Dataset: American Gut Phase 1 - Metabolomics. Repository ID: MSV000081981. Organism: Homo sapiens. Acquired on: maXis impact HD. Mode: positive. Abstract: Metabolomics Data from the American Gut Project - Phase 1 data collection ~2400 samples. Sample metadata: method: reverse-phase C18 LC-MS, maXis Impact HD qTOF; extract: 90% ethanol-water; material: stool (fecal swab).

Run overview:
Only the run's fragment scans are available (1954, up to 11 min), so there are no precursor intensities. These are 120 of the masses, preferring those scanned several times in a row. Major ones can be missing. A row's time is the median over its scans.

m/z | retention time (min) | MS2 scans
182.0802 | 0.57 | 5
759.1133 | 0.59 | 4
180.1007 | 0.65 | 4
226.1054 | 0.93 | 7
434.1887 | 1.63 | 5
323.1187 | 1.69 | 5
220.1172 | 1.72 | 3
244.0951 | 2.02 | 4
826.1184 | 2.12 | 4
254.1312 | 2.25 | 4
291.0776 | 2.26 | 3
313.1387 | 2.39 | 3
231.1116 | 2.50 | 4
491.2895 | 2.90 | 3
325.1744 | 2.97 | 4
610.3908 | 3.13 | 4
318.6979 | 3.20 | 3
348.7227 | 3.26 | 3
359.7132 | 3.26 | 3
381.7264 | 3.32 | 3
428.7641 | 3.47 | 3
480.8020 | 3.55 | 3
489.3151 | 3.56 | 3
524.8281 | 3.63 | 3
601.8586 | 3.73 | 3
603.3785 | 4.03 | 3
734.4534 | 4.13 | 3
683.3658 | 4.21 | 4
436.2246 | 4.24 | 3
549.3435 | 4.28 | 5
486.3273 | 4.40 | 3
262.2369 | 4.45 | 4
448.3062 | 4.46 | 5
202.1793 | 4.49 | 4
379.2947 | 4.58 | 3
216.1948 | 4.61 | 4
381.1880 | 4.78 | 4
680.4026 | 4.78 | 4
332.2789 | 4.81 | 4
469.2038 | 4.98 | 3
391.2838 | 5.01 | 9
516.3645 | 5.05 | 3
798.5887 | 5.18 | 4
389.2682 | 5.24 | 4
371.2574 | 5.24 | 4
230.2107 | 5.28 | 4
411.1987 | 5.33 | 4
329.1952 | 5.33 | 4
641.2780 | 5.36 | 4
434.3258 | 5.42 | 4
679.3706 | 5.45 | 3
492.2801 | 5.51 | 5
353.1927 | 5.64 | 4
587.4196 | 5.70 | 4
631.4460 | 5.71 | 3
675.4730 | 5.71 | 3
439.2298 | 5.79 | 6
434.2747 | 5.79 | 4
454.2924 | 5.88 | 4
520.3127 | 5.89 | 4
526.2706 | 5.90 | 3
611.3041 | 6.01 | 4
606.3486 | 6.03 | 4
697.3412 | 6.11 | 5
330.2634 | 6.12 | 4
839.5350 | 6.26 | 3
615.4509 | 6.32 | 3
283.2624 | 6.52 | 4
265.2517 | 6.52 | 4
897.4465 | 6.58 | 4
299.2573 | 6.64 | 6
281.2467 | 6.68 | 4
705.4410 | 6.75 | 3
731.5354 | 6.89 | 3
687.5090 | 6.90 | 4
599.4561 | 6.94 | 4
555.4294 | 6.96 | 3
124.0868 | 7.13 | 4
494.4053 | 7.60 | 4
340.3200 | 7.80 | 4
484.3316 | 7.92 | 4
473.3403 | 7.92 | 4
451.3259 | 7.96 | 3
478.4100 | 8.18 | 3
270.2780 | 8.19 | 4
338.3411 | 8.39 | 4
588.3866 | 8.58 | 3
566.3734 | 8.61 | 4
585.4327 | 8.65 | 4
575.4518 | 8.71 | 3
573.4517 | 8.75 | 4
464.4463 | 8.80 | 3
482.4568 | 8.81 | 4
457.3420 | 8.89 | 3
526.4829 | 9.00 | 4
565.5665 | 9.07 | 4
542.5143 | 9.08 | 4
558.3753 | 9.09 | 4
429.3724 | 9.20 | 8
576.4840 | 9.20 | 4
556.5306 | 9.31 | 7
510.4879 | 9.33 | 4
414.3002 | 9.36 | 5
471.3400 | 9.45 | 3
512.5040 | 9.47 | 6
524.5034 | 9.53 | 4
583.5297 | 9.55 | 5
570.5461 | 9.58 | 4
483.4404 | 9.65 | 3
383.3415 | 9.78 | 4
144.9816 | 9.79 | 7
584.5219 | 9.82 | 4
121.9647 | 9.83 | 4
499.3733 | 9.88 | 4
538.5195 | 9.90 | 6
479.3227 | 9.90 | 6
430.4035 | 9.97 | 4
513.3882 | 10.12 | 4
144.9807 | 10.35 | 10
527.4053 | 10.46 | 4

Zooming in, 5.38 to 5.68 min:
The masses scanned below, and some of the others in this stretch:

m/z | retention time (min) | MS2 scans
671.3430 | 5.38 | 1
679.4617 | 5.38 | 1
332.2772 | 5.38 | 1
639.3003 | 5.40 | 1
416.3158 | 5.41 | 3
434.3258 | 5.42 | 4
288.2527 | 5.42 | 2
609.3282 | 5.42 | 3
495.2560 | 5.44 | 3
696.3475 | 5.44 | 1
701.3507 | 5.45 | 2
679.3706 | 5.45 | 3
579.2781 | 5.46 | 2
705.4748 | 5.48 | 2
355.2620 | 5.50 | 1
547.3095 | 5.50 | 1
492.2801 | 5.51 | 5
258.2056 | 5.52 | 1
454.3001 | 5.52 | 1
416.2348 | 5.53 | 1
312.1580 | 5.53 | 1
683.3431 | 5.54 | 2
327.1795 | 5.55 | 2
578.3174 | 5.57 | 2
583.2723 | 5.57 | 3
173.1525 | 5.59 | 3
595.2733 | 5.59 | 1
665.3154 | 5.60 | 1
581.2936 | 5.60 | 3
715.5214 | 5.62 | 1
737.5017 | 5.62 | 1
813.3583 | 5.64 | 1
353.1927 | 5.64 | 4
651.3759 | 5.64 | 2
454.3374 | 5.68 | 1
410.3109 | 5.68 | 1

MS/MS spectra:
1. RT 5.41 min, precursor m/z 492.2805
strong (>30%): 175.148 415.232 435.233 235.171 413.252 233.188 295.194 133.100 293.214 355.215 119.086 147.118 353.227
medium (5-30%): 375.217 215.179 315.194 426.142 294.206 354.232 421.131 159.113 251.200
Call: The ion is C23H42NO10+. This scan alone may not settle the call. Confidence 0.92.

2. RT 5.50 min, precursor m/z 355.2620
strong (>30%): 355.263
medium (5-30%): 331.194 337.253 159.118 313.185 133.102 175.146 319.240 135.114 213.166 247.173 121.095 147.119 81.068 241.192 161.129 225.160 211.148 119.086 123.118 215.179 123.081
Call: The ion is C24H35O2+. This scan alone may not settle the call.

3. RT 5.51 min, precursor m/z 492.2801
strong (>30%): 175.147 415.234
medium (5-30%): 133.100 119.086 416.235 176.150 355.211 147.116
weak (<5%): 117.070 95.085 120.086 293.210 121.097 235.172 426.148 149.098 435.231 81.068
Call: C23H42NO10+; most likely C23H38O10 as [M+NH4]+. No structure assigned. Confidence 0.85. Class: Carboxylic acids and derivatives.
Structure candidates for C23H38O10 [M+NH4]+, most likely first:
(4,6,7,9-tetraacetyloxy-5-propyldecan-2-yl) acetate, CCCC(C(CC(C)OC(C)=O)OC(C)=O)C(OC(C)=O)C(CC(C)OC(C)=O)OC(C)=O, p=9%
CCCC(CC(CC(CC(CC(C)OC(C)=O)OC(C)=O)OC(C)=O)OC(C)=O)OC(C)=O (in silico), p=5%
none of these, p=86%

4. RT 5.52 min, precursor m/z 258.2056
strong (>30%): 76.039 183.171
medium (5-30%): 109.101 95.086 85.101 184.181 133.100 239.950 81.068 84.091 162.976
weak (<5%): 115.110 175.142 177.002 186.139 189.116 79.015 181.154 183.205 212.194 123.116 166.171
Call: Likely N-Lauroylglycine, CCCCCCCCCCCC(=O)NCC(=O)O or a close isomer (C14H27NO3, [M+H]+). Confidence 0.87. Class: Carboxylic acids and derivatives.

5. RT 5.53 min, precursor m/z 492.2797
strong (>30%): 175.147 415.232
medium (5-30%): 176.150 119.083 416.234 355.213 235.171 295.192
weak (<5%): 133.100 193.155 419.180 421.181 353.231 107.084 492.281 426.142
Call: C23H42NO10+; most likely C23H38O10 as [M+NH4]+. No structure assigned. Confidence 0.85.
Structure candidates for C23H38O10 [M+NH4]+, most likely first:
(4,6,7,9-tetraacetyloxy-5-propyldecan-2-yl) acetate, CCCC(C(CC(C)OC(C)=O)OC(C)=O)C(OC(C)=O)C(CC(C)OC(C)=O)OC(C)=O, p=9%
CCCC(CC(CC(CC(CC(C)OC(C)=O)OC(C)=O)OC(C)=O)OC(C)=O)OC(C)=O (in silico), p=5%
none of these, p=86%

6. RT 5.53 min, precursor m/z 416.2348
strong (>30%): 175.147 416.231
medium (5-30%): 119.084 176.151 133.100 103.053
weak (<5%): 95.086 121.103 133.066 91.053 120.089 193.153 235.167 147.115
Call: Tentatively Cc1cc(C(C)(C)C)cc(C)c1CN1CCN(c2ccc(S(N)(=O)=O)cc2)CC1 (C23H33N3O2S, [M+H]+). Confidence 0.51.
Structure candidates for C23H33N3O2S [M+H]+, most likely first:
Cc1cc(C(C)(C)C)cc(C)c1CN1CCN(c2ccc(S(N)(=O)=O)cc2)CC1, p=51%
none of these, p=49%

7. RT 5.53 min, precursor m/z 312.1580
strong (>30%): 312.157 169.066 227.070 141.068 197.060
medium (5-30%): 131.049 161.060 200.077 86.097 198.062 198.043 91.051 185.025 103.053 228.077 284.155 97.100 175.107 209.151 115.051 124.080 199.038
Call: The ion is C19H22NO3+.

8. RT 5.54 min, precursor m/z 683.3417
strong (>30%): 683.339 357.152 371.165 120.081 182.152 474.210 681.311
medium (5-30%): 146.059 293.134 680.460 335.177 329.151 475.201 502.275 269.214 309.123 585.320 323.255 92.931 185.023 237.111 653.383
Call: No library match. No formula scored well. Low-mass fragments fit 120.081 C8H10N+. Often a marker: 120.081 (phenylalanine immonium); isomers are possible.

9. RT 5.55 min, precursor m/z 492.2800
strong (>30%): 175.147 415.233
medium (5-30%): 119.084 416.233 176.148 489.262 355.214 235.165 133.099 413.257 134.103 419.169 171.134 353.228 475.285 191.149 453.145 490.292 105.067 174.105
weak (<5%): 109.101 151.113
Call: C23H42NO10+; most likely C23H38O10 as [M+NH4]+. No structure assigned. This scan alone may not settle the call. Confidence 0.87.

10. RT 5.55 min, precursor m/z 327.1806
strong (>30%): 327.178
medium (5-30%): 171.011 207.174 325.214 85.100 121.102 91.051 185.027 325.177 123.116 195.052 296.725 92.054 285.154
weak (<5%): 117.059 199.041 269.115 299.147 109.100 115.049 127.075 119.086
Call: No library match. No formula scored well. Mass differences fit C2H4 to 299.147. Low-mass fragments fit 123.116 C9H15+, 121.102 C9H13+, 115.049 C4H7N2O2+, 109.100 C8H13+, 85.100 C6H13+.

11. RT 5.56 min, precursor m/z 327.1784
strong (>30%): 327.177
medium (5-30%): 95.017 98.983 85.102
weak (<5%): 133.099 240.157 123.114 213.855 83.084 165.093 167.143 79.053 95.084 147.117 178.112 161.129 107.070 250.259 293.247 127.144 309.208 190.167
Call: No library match. No formula scored well. Low-mass fragments fit 107.070 C4H11O3+, 83.084 C6H11+, 79.053 C6H7+.

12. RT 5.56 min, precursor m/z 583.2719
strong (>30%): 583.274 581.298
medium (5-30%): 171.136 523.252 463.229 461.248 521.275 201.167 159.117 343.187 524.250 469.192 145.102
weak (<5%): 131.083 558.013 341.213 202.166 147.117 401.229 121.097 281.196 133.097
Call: Ion formula probably C27H44NaO12+. This scan alone may not settle the call.

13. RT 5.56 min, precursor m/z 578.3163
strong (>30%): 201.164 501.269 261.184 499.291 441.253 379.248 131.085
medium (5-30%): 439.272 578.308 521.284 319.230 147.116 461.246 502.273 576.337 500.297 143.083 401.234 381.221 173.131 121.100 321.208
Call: Ion formula probably C27H48NO12+. This scan alone may not settle the call. Confidence 0.79.

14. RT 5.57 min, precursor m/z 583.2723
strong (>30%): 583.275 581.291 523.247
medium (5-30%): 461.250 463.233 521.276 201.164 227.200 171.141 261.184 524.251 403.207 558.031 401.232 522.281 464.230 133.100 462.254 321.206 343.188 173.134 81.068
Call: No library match. No formula scored well. Mass differences fit C2H4O2 to 523.247. Low-mass fragments fit 133.100 C10H13+.

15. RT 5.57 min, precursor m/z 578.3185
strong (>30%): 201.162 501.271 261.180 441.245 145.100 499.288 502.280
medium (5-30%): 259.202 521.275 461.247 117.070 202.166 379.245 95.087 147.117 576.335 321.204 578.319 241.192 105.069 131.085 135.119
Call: Ion formula probably C27H48NO12+. This scan alone may not settle the call. Confidence 0.80.

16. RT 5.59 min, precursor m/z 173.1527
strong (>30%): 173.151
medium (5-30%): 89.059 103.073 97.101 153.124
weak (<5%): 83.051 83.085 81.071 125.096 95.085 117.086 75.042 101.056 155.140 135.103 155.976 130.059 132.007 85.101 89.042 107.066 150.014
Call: C10H21O2+; most likely C10H20O2 as [M+H]+. No structure assigned.

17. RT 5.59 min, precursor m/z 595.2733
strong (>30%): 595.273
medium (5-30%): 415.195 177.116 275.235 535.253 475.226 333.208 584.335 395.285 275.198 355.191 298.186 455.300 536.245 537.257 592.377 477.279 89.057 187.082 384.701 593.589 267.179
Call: Ion formula probably C28H44NaO12+. This scan alone may not settle the call.

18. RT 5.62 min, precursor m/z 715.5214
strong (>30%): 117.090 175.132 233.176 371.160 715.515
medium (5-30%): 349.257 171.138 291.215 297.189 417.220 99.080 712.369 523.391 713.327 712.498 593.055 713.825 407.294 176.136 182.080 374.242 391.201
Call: Likely PPG (12), CC(O)COC(C)COC(C)COC(C)COC(C)COC(C)COC(C)COC(C)COC(C)COC(C)COC(C)COC(C)CO (C36H74O13, [M+H]+). Confidence 0.77. Class: Organooxygen compounds. This scan alone may not settle the call.
Structure candidates for C36H74O13 [M+H]+, most likely first:
PPG (12), CC(O)COC(C)COC(C)COC(C)COC(C)COC(C)COC(C)COC(C)COC(C)COC(C)COC(C)COC(C)CO, p=77%
none of these, p=23%

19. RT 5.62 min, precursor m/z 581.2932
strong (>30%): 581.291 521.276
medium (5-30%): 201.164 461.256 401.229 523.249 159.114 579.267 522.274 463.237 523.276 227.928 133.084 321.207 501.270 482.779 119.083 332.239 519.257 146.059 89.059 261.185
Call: Ion formula probably C28H46NaO11+. This scan alone may not settle the call.

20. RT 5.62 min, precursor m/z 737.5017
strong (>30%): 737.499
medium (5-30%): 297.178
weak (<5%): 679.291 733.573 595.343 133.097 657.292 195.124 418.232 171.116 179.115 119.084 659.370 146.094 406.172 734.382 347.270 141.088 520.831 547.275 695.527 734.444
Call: Elutes with scan 18, and together they fit one molecule, C36H74O13, as [M+H]+ there and [M+Na]+ here. The ion is then C36H74NaO13+.

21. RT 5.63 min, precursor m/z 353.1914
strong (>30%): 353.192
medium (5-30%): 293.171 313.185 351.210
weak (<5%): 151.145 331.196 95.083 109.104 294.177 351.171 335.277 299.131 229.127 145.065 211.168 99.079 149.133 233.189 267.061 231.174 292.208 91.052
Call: Ion formula probably C17H30NaO6+. This scan alone may not settle the call.

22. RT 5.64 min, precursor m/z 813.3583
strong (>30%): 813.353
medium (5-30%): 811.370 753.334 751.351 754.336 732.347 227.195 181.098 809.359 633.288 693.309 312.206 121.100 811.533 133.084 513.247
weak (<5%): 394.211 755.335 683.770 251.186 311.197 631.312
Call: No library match. No formula scored well. Mass differences fit C2H4O2 to 753.334. Low-mass fragments fit 121.100 C9H13+.

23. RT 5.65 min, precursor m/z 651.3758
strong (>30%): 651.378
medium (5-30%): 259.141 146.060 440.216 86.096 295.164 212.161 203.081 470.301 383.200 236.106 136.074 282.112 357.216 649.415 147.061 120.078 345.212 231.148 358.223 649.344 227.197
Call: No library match. No formula scored well. Low-mass fragments fit 86.096 C5H12N+. Often a marker: 86.096 (leucine or isoleucine immonium); isomers are possible.

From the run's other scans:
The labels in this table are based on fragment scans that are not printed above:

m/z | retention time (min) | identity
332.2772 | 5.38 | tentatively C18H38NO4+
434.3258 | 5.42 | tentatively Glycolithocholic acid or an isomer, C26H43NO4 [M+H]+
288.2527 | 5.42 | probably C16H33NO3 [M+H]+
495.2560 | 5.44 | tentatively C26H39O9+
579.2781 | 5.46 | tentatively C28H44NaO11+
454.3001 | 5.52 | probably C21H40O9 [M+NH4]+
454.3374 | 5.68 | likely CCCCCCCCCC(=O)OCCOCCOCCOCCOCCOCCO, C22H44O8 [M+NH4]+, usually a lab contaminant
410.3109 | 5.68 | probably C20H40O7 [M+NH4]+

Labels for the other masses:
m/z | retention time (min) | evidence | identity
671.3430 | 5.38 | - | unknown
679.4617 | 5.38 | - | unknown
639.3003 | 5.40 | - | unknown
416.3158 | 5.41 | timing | probably [M+H-H2O]+ of the molecule that gives 434.3258 (tentatively Glycolithocholic acid or an isomer)
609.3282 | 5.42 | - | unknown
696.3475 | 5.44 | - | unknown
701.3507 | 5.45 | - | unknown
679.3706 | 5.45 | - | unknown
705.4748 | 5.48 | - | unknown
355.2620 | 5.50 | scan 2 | probably C24H35O2+
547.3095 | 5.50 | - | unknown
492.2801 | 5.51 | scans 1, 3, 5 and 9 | probably C23H38O10 [M+NH4]+
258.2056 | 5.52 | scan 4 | likely N-Lauroylglycine or an isomer, C14H27NO3 [M+H]+
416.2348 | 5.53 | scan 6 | tentatively Cc1cc(C(C)(C)C)cc(C)c1CN1CCN(c2ccc(S(N)(=O)=O)cc2)CC1, C23H33N3O2S [M+H]+
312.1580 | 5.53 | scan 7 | probably C19H22NO3+
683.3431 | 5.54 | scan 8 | unknown
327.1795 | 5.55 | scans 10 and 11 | unknown
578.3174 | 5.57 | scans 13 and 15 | tentatively C27H48NO12+
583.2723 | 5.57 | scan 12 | tentatively C27H44NaO12+
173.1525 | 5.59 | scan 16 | probably C10H20O2 [M+H]+
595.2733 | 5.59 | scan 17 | tentatively C28H44NaO12+
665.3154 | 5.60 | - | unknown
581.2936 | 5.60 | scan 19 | tentatively C28H46NaO11+
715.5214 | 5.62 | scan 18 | likely PPG (12), C36H74O13 [M+H]+, usually a lab contaminant
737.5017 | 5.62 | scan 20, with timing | probably [M+Na]+ of the molecule that gives 715.5214 (likely PPG (12)), usually a lab contaminant
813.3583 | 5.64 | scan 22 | unknown
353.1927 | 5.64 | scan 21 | tentatively C17H30NaO6+
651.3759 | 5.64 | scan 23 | unknown

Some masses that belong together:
- At 5.42 min, 2 masses probably come from one molecule, tentatively Glycolithocholic acid or an isomer (C26H43NO4): 434.3258 [M+H]+ and 416.3158 [M+H-H2O]+.
- At 5.62 min, 2 masses probably come from one molecule, likely PPG (12) (C36H74O13), usually a lab contaminant: 715.5214 [M+H]+ and 737.5017 [M+Na]+.